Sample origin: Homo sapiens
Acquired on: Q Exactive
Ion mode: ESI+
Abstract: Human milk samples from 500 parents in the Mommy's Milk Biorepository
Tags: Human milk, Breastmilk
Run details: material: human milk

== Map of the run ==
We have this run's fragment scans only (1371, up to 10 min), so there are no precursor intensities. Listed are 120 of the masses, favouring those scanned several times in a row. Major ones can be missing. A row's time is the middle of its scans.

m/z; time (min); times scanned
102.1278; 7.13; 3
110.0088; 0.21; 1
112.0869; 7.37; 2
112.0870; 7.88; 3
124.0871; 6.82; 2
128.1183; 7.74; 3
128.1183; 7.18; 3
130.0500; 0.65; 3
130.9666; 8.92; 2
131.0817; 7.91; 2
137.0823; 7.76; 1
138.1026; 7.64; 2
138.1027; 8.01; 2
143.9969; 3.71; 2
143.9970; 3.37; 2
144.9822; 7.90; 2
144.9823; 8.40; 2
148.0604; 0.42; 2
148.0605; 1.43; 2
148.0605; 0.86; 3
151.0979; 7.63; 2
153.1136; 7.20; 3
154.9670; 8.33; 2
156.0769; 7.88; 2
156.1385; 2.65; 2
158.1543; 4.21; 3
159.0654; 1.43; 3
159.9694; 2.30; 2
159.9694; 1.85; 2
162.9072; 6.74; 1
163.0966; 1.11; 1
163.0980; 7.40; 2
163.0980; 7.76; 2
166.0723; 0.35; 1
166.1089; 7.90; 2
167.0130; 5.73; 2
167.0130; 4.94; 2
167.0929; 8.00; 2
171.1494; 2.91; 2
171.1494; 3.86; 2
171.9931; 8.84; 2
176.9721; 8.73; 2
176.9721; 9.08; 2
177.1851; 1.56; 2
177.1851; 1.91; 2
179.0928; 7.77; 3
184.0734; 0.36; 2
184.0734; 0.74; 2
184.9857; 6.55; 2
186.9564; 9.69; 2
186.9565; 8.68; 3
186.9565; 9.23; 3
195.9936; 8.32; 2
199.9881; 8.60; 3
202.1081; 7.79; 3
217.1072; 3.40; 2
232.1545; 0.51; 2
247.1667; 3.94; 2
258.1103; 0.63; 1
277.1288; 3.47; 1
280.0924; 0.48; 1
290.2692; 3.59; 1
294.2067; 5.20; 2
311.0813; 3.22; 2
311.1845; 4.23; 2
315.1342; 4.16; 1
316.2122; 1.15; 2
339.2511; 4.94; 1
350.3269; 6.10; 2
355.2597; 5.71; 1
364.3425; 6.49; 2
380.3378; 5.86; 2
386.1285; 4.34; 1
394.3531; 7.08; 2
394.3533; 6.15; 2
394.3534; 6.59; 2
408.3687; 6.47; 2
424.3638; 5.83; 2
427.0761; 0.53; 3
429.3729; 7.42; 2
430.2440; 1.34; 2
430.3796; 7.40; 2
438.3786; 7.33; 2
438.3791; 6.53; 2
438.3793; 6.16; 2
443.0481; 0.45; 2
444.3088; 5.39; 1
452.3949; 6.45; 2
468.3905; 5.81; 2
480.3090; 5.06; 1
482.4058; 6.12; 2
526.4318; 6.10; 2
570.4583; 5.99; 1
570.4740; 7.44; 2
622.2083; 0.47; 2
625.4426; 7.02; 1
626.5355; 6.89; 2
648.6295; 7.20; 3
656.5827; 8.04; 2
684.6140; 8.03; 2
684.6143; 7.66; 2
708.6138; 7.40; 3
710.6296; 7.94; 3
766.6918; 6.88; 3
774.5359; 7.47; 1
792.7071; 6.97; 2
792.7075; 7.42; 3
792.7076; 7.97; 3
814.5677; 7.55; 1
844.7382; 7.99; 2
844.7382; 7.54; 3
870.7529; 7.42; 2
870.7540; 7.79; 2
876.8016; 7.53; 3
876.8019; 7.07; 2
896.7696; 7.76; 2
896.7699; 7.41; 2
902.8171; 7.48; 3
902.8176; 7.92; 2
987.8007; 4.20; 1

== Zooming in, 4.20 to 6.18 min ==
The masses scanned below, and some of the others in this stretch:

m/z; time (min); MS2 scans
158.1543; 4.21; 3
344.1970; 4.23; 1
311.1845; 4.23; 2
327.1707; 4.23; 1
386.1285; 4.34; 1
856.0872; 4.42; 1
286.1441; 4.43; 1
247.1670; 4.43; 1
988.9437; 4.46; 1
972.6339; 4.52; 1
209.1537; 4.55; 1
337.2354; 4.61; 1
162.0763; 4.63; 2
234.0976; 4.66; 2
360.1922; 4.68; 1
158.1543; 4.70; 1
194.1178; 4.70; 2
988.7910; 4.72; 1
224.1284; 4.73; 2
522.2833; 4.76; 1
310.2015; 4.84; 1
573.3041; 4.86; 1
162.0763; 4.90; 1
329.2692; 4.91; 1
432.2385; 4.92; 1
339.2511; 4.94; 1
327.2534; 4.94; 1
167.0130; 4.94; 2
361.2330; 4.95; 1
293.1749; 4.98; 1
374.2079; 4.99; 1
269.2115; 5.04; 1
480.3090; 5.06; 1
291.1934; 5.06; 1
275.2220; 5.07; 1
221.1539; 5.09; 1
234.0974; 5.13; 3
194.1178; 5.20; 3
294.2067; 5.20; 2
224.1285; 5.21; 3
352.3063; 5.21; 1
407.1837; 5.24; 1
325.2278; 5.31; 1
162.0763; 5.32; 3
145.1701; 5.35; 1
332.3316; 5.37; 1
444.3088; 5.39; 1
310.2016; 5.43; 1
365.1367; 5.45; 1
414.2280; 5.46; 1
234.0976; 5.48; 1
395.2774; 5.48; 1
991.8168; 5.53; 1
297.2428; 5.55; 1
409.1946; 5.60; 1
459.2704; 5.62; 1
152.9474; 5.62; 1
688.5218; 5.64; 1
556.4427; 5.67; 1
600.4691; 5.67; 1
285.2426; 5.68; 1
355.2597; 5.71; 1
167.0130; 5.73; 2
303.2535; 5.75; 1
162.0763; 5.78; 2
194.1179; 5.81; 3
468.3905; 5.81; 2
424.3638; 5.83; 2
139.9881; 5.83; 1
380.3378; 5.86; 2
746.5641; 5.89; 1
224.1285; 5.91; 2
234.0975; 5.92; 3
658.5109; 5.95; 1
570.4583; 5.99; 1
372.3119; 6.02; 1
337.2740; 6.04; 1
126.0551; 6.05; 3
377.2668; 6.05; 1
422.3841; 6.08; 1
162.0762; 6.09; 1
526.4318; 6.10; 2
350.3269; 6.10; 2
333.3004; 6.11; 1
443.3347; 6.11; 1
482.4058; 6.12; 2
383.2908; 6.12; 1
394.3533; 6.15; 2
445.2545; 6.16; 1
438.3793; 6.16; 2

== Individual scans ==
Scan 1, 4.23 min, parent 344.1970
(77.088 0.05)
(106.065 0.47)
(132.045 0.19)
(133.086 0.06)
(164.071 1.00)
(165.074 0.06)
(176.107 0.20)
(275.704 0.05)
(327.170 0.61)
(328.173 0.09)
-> Likely formula C19H22N2O3 ([M+NH4]+, ion C19H26N3O3+). Estimated probability 0.97. Class: Benzene and substituted derivatives.
Candidates for C19H22N2O3 [M+NH4]+, with the chance of each:
COC(=O)Nc1ccc(Cc2ccc(NC(=O)C(C)C)cc2)cc1, p=47%
CCCC(=O)Nc1ccc(Cc2ccc(NC(=O)OC)cc2)cc1 (in silico), p=4%
something else, p=49%
Peak formulas, by exact mass:
m/z 106.065 C7H8N+
m/z 132.045 C8H6NO+
m/z 164.071 C9H10NO2+
m/z 176.107 C11H14NO+
m/z 327.170 C19H23N2O3+

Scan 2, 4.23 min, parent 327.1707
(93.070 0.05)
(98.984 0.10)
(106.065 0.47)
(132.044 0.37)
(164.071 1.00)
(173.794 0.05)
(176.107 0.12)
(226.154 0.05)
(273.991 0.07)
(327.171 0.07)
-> Elutes with scan 1, and the two masses fit one molecule, C19H22N2O3, as [M+NH4]+ there and [M+H]+ here. The ion is then C19H23N2O3+.
Candidates for C19H22N2O3 [M+H]+, with the chance of each:
COC(=O)Nc1ccc(Cc2ccc(NC(=O)C(C)C)cc2)cc1, p=44%
something else, p=56%
Peak formulas, by exact mass:
m/z 93.070 C7H9+
m/z 106.065 C7H8N+
m/z 132.044 C8H6NO+
m/z 164.071 C9H10NO2+
m/z 176.107 C11H14NO+
m/z 327.171 C19H23N2O3+ precursor

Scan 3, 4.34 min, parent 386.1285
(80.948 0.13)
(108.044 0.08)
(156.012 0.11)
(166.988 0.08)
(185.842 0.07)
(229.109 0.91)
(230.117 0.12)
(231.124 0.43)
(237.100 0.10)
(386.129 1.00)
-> Likely formula C18H19N5O3S ([M+H]+, ion C18H20N5O3S+). Estimated probability 0.95. Class: Benzene and substituted derivatives.
Candidates for C18H19N5O3S [M+H]+, with the chance of each:
Nc1ccc(S(=O)(=O)Nc2nc3ccccc3nc2N2CCOCC2)cc1, p=11%
something else, p=89%
Peak formulas, by exact mass:
m/z 108.044 C6H6NO+
m/z 156.012 C6H6NO2S+
m/z 229.109 C12H13N4O+
m/z 230.117 C12H14N4O+•
m/z 231.124 C12H15N4O+
m/z 386.129 C18H20N5O3S+ precursor

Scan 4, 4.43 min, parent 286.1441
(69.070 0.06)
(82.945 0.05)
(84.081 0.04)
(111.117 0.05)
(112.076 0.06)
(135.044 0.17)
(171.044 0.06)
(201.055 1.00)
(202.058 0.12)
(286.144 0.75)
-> [M+H]+ of Piperine (C17H19NO3); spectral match. O=C(C=CC=Cc1ccc2c(c1)OCO2)N1CCCCC1. Class: Alkaloids and derivatives.
Peak formulas, by exact mass:
m/z 69.070 C5H9+
m/z 84.081 C5H10N+ tetrahydropyridinium (piperidine type)
m/z 112.076 C6H10NO+ (*C(=O)N1CCCCC1)
m/z 135.044 C8H7O2+
m/z 171.044 C11H7O2+
m/z 201.055 C12H9O3+ (*C(=O)C=CC=Cc1ccc2c(c1)OCO2)
m/z 286.144 C17H20NO3+ precursor

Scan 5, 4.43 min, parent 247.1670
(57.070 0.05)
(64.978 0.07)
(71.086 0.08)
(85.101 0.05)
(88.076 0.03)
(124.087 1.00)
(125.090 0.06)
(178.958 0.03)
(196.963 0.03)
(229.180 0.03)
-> Composition C12H19N6+; not identified further. Estimated probability 0.97.
Peak formulas, by exact mass:
m/z 57.070 C4H9+
m/z 71.086 C5H11+
m/z 85.101 C6H13+
m/z 124.087 C6H10N3+

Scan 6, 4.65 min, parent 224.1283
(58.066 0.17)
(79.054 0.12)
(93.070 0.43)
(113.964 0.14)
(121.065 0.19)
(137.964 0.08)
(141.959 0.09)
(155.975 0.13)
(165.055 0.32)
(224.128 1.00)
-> Composition C12H18NO3+; not identified further. Estimated probability 1.00.
Peak formulas, by exact mass:
m/z 58.066 C3H8N+
m/z 79.054 C6H7+
m/z 93.070 C7H9+
m/z 121.065 C8H9O+
m/z 165.055 C9H9O3+
m/z 224.128 C12H18NO3+ precursor

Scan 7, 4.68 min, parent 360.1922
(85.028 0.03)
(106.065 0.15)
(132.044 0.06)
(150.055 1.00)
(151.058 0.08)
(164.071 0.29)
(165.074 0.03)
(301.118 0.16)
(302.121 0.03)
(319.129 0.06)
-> Likely formula C19H22N2O4 ([M+NH4]+, ion C19H26N3O4+). Estimated probability 0.98. Class: Benzene and substituted derivatives.
Candidates for C19H22N2O4 [M+NH4]+, with the chance of each:
COC(=O)Nc1ccc(Cc2ccc(NC(=O)OC(C)C)cc2)cc1 (in silico), p=21%
CCCOC(=O)Nc1ccc(Cc2ccc(NC(=O)OC)cc2)cc1, p=5%
something else, p=74%
Peak formulas, by exact mass:
m/z 106.065 C7H8N+
m/z 132.044 C8H6NO+
m/z 150.055 C8H8NO2+
m/z 164.071 C9H10NO2+
m/z 301.118 C16H17N2O4+

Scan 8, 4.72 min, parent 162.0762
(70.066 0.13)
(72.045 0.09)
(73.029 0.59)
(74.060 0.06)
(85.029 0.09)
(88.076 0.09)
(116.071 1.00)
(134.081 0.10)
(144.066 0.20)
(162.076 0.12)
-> Composition C6H12NO4+; not identified further. Estimated probability 1.00.
Peak formulas, by exact mass:
m/z 70.066 C4H8N+
m/z 72.045 C3H6NO+
m/z 73.029 C3H5O2+
m/z 74.060 C3H8NO+
m/z 85.029 C4H5O2+
m/z 88.076 C4H10NO+
m/z 116.071 C5H10NO2+
m/z 134.081 C5H12NO3+
m/z 144.066 C6H10NO3+
m/z 162.076 C6H12NO4+ precursor

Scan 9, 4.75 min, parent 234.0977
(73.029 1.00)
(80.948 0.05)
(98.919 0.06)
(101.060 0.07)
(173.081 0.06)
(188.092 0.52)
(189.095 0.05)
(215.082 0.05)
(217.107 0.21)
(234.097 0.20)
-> Composition C9H16NO6+; not identified further. Estimated probability 0.99. Class: Carboxylic acids and derivatives.
Candidates for C9H15NO6 [M+H]+, with the chance of each:
2-[bis(2-formyloxyethyl)amino]ethyl formate, O=COCCN(CCOC=O)CCOC=O, p=42%
3-[bis(2-formyloxyethyl)amino]propanoic acid, O=COCCN(CCOC=O)CCC(=O)O, p=5%
3-[bis(2-carboxyethyl)amino]propanoic acid, O=C(O)CCN(CCC(=O)O)CCC(=O)O, p=4%
something else, p=49%
Peak formulas, by exact mass:
m/z 73.029 C3H5O2+
m/z 101.060 C5H9O2+
m/z 173.081 C8H13O4+
m/z 188.092 C8H14NO4+
m/z 234.097 C9H16NO6+ precursor

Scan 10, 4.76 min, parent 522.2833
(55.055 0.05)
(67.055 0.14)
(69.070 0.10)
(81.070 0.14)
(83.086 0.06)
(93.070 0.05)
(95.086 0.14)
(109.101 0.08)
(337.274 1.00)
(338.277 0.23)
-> Composition C24H45NO9P+; not identified further. Estimated probability 0.99. Class: Glycerophospholipids.
Peak formulas, by exact mass:
m/z 55.055 C4H7+
m/z 67.055 C5H7+
m/z 69.070 C5H9+
m/z 81.070 C6H9+
m/z 83.086 C6H11+
m/z 93.070 C7H9+
m/z 95.086 C7H11+
m/z 109.101 C8H13+
m/z 337.274 C21H37O3+

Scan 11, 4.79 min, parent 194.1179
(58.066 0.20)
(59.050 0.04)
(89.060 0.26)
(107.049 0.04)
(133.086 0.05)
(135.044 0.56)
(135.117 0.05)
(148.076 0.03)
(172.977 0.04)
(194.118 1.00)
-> Composition C11H16NO2+; not identified further. Estimated probability 0.99.
Candidates, with the chance of each:
(3-carboxyphenyl)methyl-trimethylazanium, C[N+](C)(C)Cc1cccc(C(=O)O)c1 as [M]+, p=22%
(4-carboxyphenyl)methyl-trimethylazanium, C[N+](C)(C)Cc1ccc(C(=O)O)cc1 as [M]+, p=17%
1,3-Benzodioxolylbutanamine, CCC(N)Cc1ccc2c(c1)OCO2 as [M+H]+, p=11%
C[N+](C)(C)CC(=O)c1ccc(O)cc1 as [M]+ (in silico), p=3%
something else, p=47%
Peak formulas, by exact mass:
m/z 58.066 C3H8N+
m/z 59.050 C3H7O+
m/z 107.049 C7H7O+
m/z 135.044 C8H7O2+
m/z 135.117 C10H15+
m/z 148.076 C9H10NO+
m/z 194.118 C11H16NO2+ precursor

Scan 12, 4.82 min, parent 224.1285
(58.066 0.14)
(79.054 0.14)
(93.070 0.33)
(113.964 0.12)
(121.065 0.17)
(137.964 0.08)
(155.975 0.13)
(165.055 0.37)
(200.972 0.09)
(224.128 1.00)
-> Composition C12H18NO3+; not identified further. Estimated probability 1.00.
Peak formulas, by exact mass:
m/z 58.066 C3H8N+
m/z 79.054 C6H7+
m/z 93.070 C7H9+
m/z 121.065 C8H9O+
m/z 165.055 C9H9O3+
m/z 224.128 C12H18NO3+ precursor

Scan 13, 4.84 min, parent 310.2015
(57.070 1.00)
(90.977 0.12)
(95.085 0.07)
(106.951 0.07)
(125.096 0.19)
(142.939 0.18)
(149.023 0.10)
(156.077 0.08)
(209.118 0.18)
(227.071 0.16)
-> Composition C17H28NO4+; not identified further. Estimated probability 0.96.
Peak formulas, by exact mass:
m/z 57.070 C4H9+
m/z 95.085 C7H11+
m/z 125.096 C8H13O+
m/z 149.023 C8H5O3+
m/z 209.118 C12H17O3+

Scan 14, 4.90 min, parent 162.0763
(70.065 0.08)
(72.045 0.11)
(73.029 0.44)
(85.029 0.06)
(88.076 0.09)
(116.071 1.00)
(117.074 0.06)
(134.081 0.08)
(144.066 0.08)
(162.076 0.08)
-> Composition C6H12NO4+; not identified further. Estimated probability 1.00.
Peak formulas, by exact mass:
m/z 70.065 C4H8N+
m/z 72.045 C3H6NO+
m/z 73.029 C3H5O2+
m/z 85.029 C4H5O2+
m/z 88.076 C4H10NO+
m/z 116.071 C5H10NO2+
m/z 134.081 C5H12NO3+
m/z 144.066 C6H10NO3+
m/z 162.076 C6H12NO4+ precursor

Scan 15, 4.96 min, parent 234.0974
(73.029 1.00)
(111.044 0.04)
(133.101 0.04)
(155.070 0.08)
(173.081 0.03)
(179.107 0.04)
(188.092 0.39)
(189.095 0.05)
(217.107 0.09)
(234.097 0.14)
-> Composition C9H16NO6+; not identified further. Estimated probability 0.99. Class: Carboxylic acids and derivatives.
Candidates for C9H15NO6 [M+H]+, with the chance of each:
2-[bis(2-formyloxyethyl)amino]ethyl formate, O=COCCN(CCOC=O)CCOC=O, p=42%
3-[bis(2-formyloxyethyl)amino]propanoic acid, O=COCCN(CCOC=O)CCC(=O)O, p=5%
3-[bis(2-carboxyethyl)amino]propanoic acid, O=C(O)CCN(CCC(=O)O)CCC(=O)O, p=4%
something else, p=49%
Peak formulas, by exact mass:
m/z 73.029 C3H5O2+
m/z 155.070 C8H11O3+
m/z 188.092 C8H14NO4+
m/z 234.097 C9H16NO6+ precursor

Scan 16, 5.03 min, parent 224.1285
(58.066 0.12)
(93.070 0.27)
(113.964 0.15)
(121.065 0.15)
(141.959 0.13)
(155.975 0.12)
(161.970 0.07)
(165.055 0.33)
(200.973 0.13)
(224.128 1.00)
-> Composition C12H18NO3+; not identified further. Estimated probability 1.00.
Peak formulas, by exact mass:
m/z 58.066 C3H8N+
m/z 93.070 C7H9+
m/z 121.065 C8H9O+
m/z 165.055 C9H9O3+
m/z 224.128 C12H18NO3+ precursor

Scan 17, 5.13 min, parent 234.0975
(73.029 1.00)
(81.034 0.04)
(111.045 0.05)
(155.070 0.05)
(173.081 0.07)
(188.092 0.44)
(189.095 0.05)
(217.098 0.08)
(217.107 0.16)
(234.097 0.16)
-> Composition C9H16NO6+; not identified further. Estimated probability 0.99. Class: Carboxylic acids and derivatives.
Candidates for C9H15NO6 [M+H]+, with the chance of each:
2-[bis(2-formyloxyethyl)amino]ethyl formate, O=COCCN(CCOC=O)CCOC=O, p=42%
3-[bis(2-formyloxyethyl)amino]propanoic acid, O=COCCN(CCOC=O)CCC(=O)O, p=5%
3-[bis(2-carboxyethyl)amino]propanoic acid, O=C(O)CCN(CCC(=O)O)CCC(=O)O, p=4%
something else, p=49%
Peak formulas, by exact mass:
m/z 73.029 C3H5O2+
m/z 81.034 C5H5O+
m/z 111.045 C6H7O2+
m/z 155.070 C8H11O3+
m/z 173.081 C8H13O4+
m/z 188.092 C8H14NO4+
m/z 234.097 C9H16NO6+ precursor

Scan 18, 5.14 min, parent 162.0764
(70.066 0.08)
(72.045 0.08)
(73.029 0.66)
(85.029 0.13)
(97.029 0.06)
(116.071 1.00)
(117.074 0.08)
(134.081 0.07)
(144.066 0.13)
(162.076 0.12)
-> Composition C6H12NO4+; not identified further. Estimated probability 1.00.
Peak formulas, by exact mass:
m/z 70.066 C4H8N+
m/z 72.045 C3H6NO+
m/z 73.029 C3H5O2+
m/z 85.029 C4H5O2+
m/z 97.029 C5H5O2+
m/z 116.071 C5H10NO2+
m/z 134.081 C5H12NO3+
m/z 144.066 C6H10NO3+
m/z 162.076 C6H12NO4+ precursor

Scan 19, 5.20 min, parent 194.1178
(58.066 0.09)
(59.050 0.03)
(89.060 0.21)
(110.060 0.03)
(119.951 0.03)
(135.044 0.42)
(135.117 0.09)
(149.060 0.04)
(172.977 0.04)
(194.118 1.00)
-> Composition C11H16NO2+; not identified further. Estimated probability 0.99.
Candidates, with the chance of each:
(3-carboxyphenyl)methyl-trimethylazanium, C[N+](C)(C)Cc1cccc(C(=O)O)c1 as [M]+, p=22%
(4-carboxyphenyl)methyl-trimethylazanium, C[N+](C)(C)Cc1ccc(C(=O)O)cc1 as [M]+, p=17%
1,3-Benzodioxolylbutanamine, CCC(N)Cc1ccc2c(c1)OCO2 as [M+H]+, p=11%
C[N+](C)(C)CC(=O)c1ccc(O)cc1 as [M]+ (in silico), p=3%
something else, p=47%
Peak formulas, by exact mass:
m/z 58.066 C3H8N+
m/z 59.050 C3H7O+
m/z 110.060 C6H8NO+
m/z 135.044 C8H7O2+
m/z 135.117 C10H15+
m/z 149.060 C9H9O2+
m/z 194.118 C11H16NO2+ precursor

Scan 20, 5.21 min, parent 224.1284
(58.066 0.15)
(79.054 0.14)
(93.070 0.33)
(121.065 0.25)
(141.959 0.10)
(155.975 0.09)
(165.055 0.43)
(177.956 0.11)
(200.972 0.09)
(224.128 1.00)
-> Composition C12H18NO3+; not identified further. Estimated probability 1.00.
Peak formulas, by exact mass:
m/z 58.066 C3H8N+
m/z 79.054 C6H7+
m/z 93.070 C7H9+
m/z 121.065 C8H9O+
m/z 165.055 C9H9O3+
m/z 224.128 C12H18NO3+ precursor

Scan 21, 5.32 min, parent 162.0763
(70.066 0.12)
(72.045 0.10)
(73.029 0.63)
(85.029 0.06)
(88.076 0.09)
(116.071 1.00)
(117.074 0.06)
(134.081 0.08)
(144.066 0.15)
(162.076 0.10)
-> Composition C6H12NO4+; not identified further. Estimated probability 1.00.
Peak formulas, by exact mass:
m/z 70.066 C4H8N+
m/z 72.045 C3H6NO+
m/z 73.029 C3H5O2+
m/z 85.029 C4H5O2+
m/z 88.076 C4H10NO+
m/z 116.071 C5H10NO2+
m/z 134.081 C5H12NO3+
m/z 144.066 C6H10NO3+
m/z 162.076 C6H12NO4+ precursor

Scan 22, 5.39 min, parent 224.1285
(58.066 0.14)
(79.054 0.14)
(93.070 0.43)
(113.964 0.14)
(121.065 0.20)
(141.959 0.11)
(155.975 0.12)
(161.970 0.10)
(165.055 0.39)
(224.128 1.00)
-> Composition C12H18NO3+; not identified further. Estimated probability 1.00.
Peak formulas, by exact mass:
m/z 58.066 C3H8N+
m/z 79.054 C6H7+
m/z 93.070 C7H9+
m/z 121.065 C8H9O+
m/z 165.055 C9H9O3+
m/z 224.128 C12H18NO3+ precursor

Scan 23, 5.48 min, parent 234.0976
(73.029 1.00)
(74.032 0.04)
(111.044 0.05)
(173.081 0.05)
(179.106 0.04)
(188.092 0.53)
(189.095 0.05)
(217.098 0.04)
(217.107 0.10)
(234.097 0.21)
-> Composition C9H16NO6+; not identified further. Estimated probability 0.99. Class: Carboxylic acids and derivatives.
Candidates for C9H15NO6 [M+H]+, with the chance of each:
2-[bis(2-formyloxyethyl)amino]ethyl formate, O=COCCN(CCOC=O)CCOC=O, p=42%
3-[bis(2-formyloxyethyl)amino]propanoic acid, O=COCCN(CCOC=O)CCC(=O)O, p=5%
3-[bis(2-carboxyethyl)amino]propanoic acid, O=C(O)CCN(CCC(=O)O)CCC(=O)O, p=4%
something else, p=49%
Peak formulas, by exact mass:
m/z 73.029 C3H5O2+
m/z 111.044 C6H7O2+
m/z 173.081 C8H13O4+
m/z 188.092 C8H14NO4+
m/z 234.097 C9H16NO6+ precursor

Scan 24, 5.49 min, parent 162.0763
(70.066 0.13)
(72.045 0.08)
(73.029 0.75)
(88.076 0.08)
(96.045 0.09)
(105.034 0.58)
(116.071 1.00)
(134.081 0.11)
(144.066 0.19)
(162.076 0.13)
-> Composition C6H12NO4+; not identified further. Estimated probability 1.00.
Peak formulas, by exact mass:
m/z 70.066 C4H8N+
m/z 72.045 C3H6NO+
m/z 73.029 C3H5O2+
m/z 88.076 C4H10NO+
m/z 96.045 C5H6NO+
m/z 116.071 C5H10NO2+
m/z 134.081 C5H12NO3+
m/z 144.066 C6H10NO3+
m/z 162.076 C6H12NO4+ precursor

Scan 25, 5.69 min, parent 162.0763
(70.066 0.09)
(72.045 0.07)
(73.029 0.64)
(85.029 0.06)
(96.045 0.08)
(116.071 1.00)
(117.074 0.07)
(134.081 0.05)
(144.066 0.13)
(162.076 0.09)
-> Composition C6H12NO4+; not identified further. Estimated probability 1.00.
Peak formulas, by exact mass:
m/z 70.066 C4H8N+
m/z 72.045 C3H6NO+
m/z 73.029 C3H5O2+
m/z 85.029 C4H5O2+
m/z 96.045 C5H6NO+
m/z 116.071 C5H10NO2+
m/z 134.081 C5H12NO3+
m/z 144.066 C6H10NO3+
m/z 162.076 C6H12NO4+ precursor

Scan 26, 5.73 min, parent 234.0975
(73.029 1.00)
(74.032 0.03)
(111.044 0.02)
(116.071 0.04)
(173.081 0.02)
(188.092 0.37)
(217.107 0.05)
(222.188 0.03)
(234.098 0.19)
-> Composition C9H16NO6+; not identified further. Estimated probability 0.99. Class: Carboxylic acids and derivatives.
Candidates for C9H15NO6 [M+H]+, with the chance of each:
2-[bis(2-formyloxyethyl)amino]ethyl formate, O=COCCN(CCOC=O)CCOC=O, p=42%
3-[bis(2-formyloxyethyl)amino]propanoic acid, O=COCCN(CCOC=O)CCC(=O)O, p=5%
3-[bis(2-carboxyethyl)amino]propanoic acid, O=C(O)CCN(CCC(=O)O)CCC(=O)O, p=4%
something else, p=49%
Peak formulas, by exact mass:
m/z 73.029 C3H5O2+
m/z 188.092 C8H14NO4+
m/z 234.098 C9H16NO6+ precursor

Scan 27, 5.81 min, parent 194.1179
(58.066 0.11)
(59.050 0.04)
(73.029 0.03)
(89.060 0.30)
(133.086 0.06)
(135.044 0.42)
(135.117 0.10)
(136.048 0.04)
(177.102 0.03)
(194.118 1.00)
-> Composition C11H16NO2+; not identified further. Estimated probability 1.00.
Candidates for C11H16NO2 [M]+, with the chance of each:
(4-carboxyphenyl)methyl-trimethylazanium, C[N+](C)(C)Cc1ccc(C(=O)O)cc1, p=15%
something else, p=85%
Peak formulas, by exact mass:
m/z 58.066 C3H8N+
m/z 59.050 C3H7O+
m/z 73.029 C3H5O2+
m/z 135.044 C8H7O2+
m/z 135.117 C10H15+
m/z 194.118 C11H16NO2+ precursor

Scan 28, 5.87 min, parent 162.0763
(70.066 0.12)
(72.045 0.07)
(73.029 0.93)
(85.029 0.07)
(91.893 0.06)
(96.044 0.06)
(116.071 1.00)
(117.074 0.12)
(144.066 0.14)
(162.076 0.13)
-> Composition C6H12NO4+; not identified further. Estimated probability 1.00.
Peak formulas, by exact mass:
m/z 70.066 C4H8N+
m/z 72.045 C3H6NO+
m/z 73.029 C3H5O2+
m/z 85.029 C4H5O2+
m/z 96.044 C5H6NO+
m/z 116.071 C5H10NO2+
m/z 144.066 C6H10NO3+
m/z 162.076 C6H12NO4+ precursor

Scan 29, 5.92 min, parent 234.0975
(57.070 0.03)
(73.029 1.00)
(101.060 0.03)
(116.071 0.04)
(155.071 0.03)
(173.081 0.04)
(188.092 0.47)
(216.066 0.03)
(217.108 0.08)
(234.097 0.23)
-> Composition C9H16NO6+; not identified further. Estimated probability 0.99. Class: Carboxylic acids and derivatives.
Candidates for C9H15NO6 [M+H]+, with the chance of each:
2-[bis(2-formyloxyethyl)amino]ethyl formate, O=COCCN(CCOC=O)CCOC=O, p=42%
3-[bis(2-formyloxyethyl)amino]propanoic acid, O=COCCN(CCOC=O)CCC(=O)O, p=5%
3-[bis(2-carboxyethyl)amino]propanoic acid, O=C(O)CCN(CCC(=O)O)CCC(=O)O, p=4%
something else, p=49%
Peak formulas, by exact mass:
m/z 73.029 C3H5O2+
m/z 116.071 C5H10NO2+
m/z 188.092 C8H14NO4+
m/z 234.097 C9H16NO6+ precursor

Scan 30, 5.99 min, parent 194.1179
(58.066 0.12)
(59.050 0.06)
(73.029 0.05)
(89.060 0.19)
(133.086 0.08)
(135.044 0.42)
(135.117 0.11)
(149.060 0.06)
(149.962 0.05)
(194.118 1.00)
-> Composition C11H16NO2+; not identified further. Estimated probability 0.99.
Candidates, with the chance of each:
(3-carboxyphenyl)methyl-trimethylazanium, C[N+](C)(C)Cc1cccc(C(=O)O)c1 as [M]+, p=22%
(4-carboxyphenyl)methyl-trimethylazanium, C[N+](C)(C)Cc1ccc(C(=O)O)cc1 as [M]+, p=17%
1,3-Benzodioxolylbutanamine, CCC(N)Cc1ccc2c(c1)OCO2 as [M+H]+, p=11%
C[N+](C)(C)CC(=O)c1ccc(O)cc1 as [M]+ (in silico), p=3%
something else, p=47%
Peak formulas, by exact mass:
m/z 58.066 C3H8N+
m/z 59.050 C3H7O+
m/z 73.029 C3H5O2+
m/z 135.044 C8H7O2+
m/z 135.117 C10H15+
m/z 149.060 C9H9O2+
m/z 194.118 C11H16NO2+ precursor

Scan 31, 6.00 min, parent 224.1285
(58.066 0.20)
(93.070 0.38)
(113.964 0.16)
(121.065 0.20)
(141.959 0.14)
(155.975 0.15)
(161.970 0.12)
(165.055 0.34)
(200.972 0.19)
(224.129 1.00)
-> Composition C12H18NO3+; not identified further. Estimated probability 1.00.
Peak formulas, by exact mass:
m/z 58.066 C3H8N+
m/z 93.070 C7H9+
m/z 121.065 C8H9O+
m/z 165.055 C9H9O3+
m/z 224.129 C12H18NO3+ precursor

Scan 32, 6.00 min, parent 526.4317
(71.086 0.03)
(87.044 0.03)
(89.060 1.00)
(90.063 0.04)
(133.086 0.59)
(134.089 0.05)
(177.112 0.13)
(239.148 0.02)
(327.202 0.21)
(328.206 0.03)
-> Likely formula C27H56O8 ([M+NH4]+, ion C27H60NO8+). Estimated probability 0.98. Class: Organooxygen compounds.
Candidates for C27H56O8 [M+NH4]+, with the chance of each:
CCCCCCCCCCCCCOCCOCCOCCOCCOCCOCCOCCO, p=19%
CCCCCCCCCCCC(C)OCCOCCOCCOCCOCCOCCOCCO (in silico), p=10%
something else, p=71%
Peak formulas, by exact mass:
m/z 327.202 C14H31O8+

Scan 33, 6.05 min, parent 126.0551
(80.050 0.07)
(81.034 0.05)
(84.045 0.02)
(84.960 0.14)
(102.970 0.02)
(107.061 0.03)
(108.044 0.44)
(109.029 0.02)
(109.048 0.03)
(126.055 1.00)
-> Likely formula C6H7NO2 ([M+H]+, ion C6H8NO2+). Estimated probability 0.96. Class: Phenols.
Candidates for C6H7NO2 [M+H]+, with the chance of each:
4-aminobenzene-1,3-diol, Nc1ccc(O)cc1O, p=11%
4-Aminocatechol, Nc1ccc(O)c(O)c1, p=11%
3-aminobenzene-1,2-diol, Nc1cccc(O)c1O, p=7%
2-aminobenzene-1,3-diol, Nc1c(O)cccc1O, p=5%
aminohydroquinone, Nc1cc(O)ccc1O, p=4%
something else, p=62%
Peak formulas, by exact mass:
m/z 80.050 C5H6N+
m/z 81.034 C5H5O+
m/z 84.045 C4H6NO+
m/z 108.044 C6H6NO+
m/z 109.029 C6H5O2+
m/z 126.055 C6H8NO2+ precursor

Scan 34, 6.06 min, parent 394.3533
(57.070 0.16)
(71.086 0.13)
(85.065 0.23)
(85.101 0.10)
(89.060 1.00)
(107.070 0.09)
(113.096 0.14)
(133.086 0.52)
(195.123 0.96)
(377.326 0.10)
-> Likely formula C21H44O5 ([M+NH4]+, ion C21H48NO5+). Estimated probability 0.97. Class: Organooxygen compounds.
Peak formulas, by exact mass:
m/z 57.070 C4H9+
m/z 71.086 C5H11+
m/z 85.065 C5H9O+
m/z 85.101 C6H13+
m/z 107.070 C4H11O3+
m/z 113.096 C7H13O+
m/z 195.123 C8H19O5+
m/z 377.326 C21H45O5+

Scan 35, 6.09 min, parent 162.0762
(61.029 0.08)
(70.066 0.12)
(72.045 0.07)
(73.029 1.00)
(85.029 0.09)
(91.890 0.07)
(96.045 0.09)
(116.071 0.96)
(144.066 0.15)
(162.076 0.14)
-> Composition C6H12NO4+; not identified further. Estimated probability 1.00.
Peak formulas, by exact mass:
m/z 61.029 C2H5O2+
m/z 70.066 C4H8N+
m/z 72.045 C3H6NO+
m/z 73.029 C3H5O2+
m/z 85.029 C4H5O2+
m/z 96.045 C5H6NO+
m/z 116.071 C5H10NO2+
m/z 144.066 C6H10NO3+
m/z 162.076 C6H12NO4+ precursor

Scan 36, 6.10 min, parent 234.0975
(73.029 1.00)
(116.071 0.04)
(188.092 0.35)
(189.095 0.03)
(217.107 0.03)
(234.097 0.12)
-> Composition C9H16NO6+; not identified further. Estimated probability 0.99. Class: Carboxylic acids and derivatives.
Candidates for C9H15NO6 [M+H]+, with the chance of each:
2-[bis(2-formyloxyethyl)amino]ethyl formate, O=COCCN(CCOC=O)CCOC=O, p=42%
3-[bis(2-formyloxyethyl)amino]propanoic acid, O=COCCN(CCOC=O)CCC(=O)O, p=5%
3-[bis(2-carboxyethyl)amino]propanoic acid, O=C(O)CCN(CCC(=O)O)CCC(=O)O, p=4%
something else, p=49%
Peak formulas, by exact mass:
m/z 73.029 C3H5O2+
m/z 188.092 C8H14NO4+
m/z 234.097 C9H16NO6+ precursor

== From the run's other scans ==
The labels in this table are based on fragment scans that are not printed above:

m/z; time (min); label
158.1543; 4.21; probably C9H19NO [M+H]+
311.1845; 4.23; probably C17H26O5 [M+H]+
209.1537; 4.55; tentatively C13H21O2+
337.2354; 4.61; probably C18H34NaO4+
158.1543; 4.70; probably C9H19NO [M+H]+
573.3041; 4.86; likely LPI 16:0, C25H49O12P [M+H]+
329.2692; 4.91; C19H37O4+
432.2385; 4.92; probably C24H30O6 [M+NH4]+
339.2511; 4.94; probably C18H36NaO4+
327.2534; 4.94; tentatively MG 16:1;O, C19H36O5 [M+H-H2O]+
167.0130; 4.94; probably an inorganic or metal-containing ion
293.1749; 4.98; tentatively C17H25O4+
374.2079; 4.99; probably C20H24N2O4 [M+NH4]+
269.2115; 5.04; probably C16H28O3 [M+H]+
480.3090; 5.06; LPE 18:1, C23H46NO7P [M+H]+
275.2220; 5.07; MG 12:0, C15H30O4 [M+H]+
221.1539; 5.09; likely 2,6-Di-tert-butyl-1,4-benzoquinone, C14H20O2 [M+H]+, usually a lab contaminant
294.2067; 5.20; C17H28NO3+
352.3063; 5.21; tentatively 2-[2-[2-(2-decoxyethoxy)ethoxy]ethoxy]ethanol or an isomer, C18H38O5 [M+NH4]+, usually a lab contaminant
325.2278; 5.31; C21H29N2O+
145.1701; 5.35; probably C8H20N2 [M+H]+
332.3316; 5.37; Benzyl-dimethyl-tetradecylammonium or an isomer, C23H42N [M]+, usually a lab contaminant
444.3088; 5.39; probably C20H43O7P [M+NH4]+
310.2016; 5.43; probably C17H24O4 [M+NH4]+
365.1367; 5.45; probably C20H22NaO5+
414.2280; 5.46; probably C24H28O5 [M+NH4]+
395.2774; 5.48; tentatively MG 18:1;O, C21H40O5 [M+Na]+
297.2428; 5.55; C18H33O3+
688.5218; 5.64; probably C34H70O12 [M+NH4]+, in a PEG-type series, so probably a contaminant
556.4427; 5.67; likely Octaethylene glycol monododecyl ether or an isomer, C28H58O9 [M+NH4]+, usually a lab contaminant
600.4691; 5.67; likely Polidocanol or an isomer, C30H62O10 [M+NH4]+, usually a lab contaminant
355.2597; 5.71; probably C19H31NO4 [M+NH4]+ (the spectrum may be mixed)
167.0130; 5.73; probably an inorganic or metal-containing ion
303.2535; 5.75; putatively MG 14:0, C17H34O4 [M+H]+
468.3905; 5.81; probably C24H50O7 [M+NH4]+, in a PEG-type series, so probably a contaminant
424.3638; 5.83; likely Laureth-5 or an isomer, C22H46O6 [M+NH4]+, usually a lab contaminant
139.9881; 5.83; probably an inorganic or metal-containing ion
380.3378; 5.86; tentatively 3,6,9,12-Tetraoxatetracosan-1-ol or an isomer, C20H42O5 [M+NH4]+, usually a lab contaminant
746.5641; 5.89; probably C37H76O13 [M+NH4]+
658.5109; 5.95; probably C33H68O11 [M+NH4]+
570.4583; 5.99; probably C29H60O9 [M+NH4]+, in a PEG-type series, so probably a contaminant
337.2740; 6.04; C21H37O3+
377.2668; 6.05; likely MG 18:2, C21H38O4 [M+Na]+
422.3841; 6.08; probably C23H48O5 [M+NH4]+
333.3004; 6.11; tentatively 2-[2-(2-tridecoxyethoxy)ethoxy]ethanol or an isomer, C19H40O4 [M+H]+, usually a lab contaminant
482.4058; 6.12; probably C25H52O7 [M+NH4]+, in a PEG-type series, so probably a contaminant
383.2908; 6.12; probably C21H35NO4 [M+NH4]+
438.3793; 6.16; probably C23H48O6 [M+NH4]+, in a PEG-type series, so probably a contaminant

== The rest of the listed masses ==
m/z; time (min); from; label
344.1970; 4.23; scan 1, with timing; probably [M+NH4]+ of the molecule that gives 327.1707 (C19H22N2O3)
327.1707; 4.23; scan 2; probably C19H22N2O3 [M+H]+
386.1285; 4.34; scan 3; probably C18H19N5O3S [M+H]+
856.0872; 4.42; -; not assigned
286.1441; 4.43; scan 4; putatively Piperine, C17H19NO3 [M+H]+
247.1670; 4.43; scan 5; C12H19N6+
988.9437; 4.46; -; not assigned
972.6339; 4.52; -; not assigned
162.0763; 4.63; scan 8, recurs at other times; C6H12NO4+ (perhaps background, or a peak's tail)
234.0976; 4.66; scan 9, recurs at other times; C9H16NO6+ (perhaps background, or a peak's tail)
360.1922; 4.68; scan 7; probably C19H22N2O4 [M+NH4]+
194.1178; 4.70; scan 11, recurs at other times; C11H16NO2+ (perhaps background, or a peak's tail)
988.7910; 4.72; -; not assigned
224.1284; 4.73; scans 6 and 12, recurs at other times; C12H18NO3+ (perhaps background, or a peak's tail)
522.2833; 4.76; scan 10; C24H45NO9P+
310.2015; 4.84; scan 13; C17H28NO4+
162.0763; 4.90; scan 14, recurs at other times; C6H12NO4+ (perhaps background, or a peak's tail)
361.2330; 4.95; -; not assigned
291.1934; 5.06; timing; probably [M+Na]+ of the molecule that gives 269.2115 (C16H28O3)
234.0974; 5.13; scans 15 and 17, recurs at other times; C9H16NO6+ (perhaps background, or a peak's tail)
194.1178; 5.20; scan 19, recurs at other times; C11H16NO2+ (perhaps background, or a peak's tail)
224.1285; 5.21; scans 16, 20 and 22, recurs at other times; C12H18NO3+ (perhaps background, or a peak's tail)
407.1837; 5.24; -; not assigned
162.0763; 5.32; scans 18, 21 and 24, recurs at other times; C6H12NO4+ (perhaps background, or a peak's tail)
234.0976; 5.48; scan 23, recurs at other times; C9H16NO6+ (perhaps background, or a peak's tail)
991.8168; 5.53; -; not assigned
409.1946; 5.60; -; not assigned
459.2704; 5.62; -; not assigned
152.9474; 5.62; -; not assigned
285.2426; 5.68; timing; probably [M+H-H2O]+ of the molecule that gives 303.2535 (putatively MG 14:0)
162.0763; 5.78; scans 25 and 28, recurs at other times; C6H12NO4+ (perhaps background, or a peak's tail)
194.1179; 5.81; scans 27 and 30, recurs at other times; C11H16NO2+ (perhaps background, or a peak's tail)
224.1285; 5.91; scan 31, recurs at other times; C12H18NO3+ (perhaps background, or a peak's tail)
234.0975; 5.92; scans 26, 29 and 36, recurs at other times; C9H16NO6+ (perhaps background, or a peak's tail)
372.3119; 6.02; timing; probably [M+NH4]+ of the molecule that gives 377.2668 (likely MG 18:2)
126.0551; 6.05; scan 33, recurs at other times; probably C6H7NO2 [M+H]+ (perhaps background, or a peak's tail)
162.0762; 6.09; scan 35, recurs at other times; C6H12NO4+ (perhaps background, or a peak's tail)
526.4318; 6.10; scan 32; probably C27H56O8 [M+NH4]+, in a PEG-type series, so probably a contaminant
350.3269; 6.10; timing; probably [M+NH4]+ of the molecule that gives 333.3004 (tentatively 2-[2-(2-tridecoxyethoxy)ethoxy]ethanol or an isomer), usually a lab contaminant
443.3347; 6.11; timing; probably [M+Na]+ of the molecule that gives 438.3793 (C23H48O6), in a PEG-type series, so probably a contaminant
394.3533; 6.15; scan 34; probably C21H44O5 [M+NH4]+, in a PEG-type series, so probably a contaminant
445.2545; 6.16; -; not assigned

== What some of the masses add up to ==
- At 4.23 min, 2 masses probably come from one molecule, C19H22N2O3: 327.1707 [M+H]+ and 344.1970 [M+NH4]+.
- At 5.04 min, 2 masses probably come from one molecule, C16H28O3: 269.2115 [M+H]+ and 291.1934 [M+Na]+.
- At 5.75 min, 2 masses probably come from one molecule, putatively MG 14:0 (C17H34O4): 303.2535 [M+H]+ and 285.2426 [M+H-H2O]+.
- At 6.05 min, 2 masses probably come from one molecule, likely MG 18:2 (C21H38O4): 377.2668 [M+Na]+ and 372.3119 [M+NH4]+.
- At 6.11 min, 2 masses probably come from one molecule, tentatively 2-[2-(2-tridecoxyethoxy)ethoxy]ethanol or an isomer (C19H40O4), usually a lab contaminant: 333.3004 [M+H]+ and 350.3269 [M+NH4]+.
- At 6.16 min, 2 masses probably come from one molecule, C23H48O6, in a PEG-type series, so probably a contaminant: 438.3793 [M+NH4]+ and 443.3347 [M+Na]+.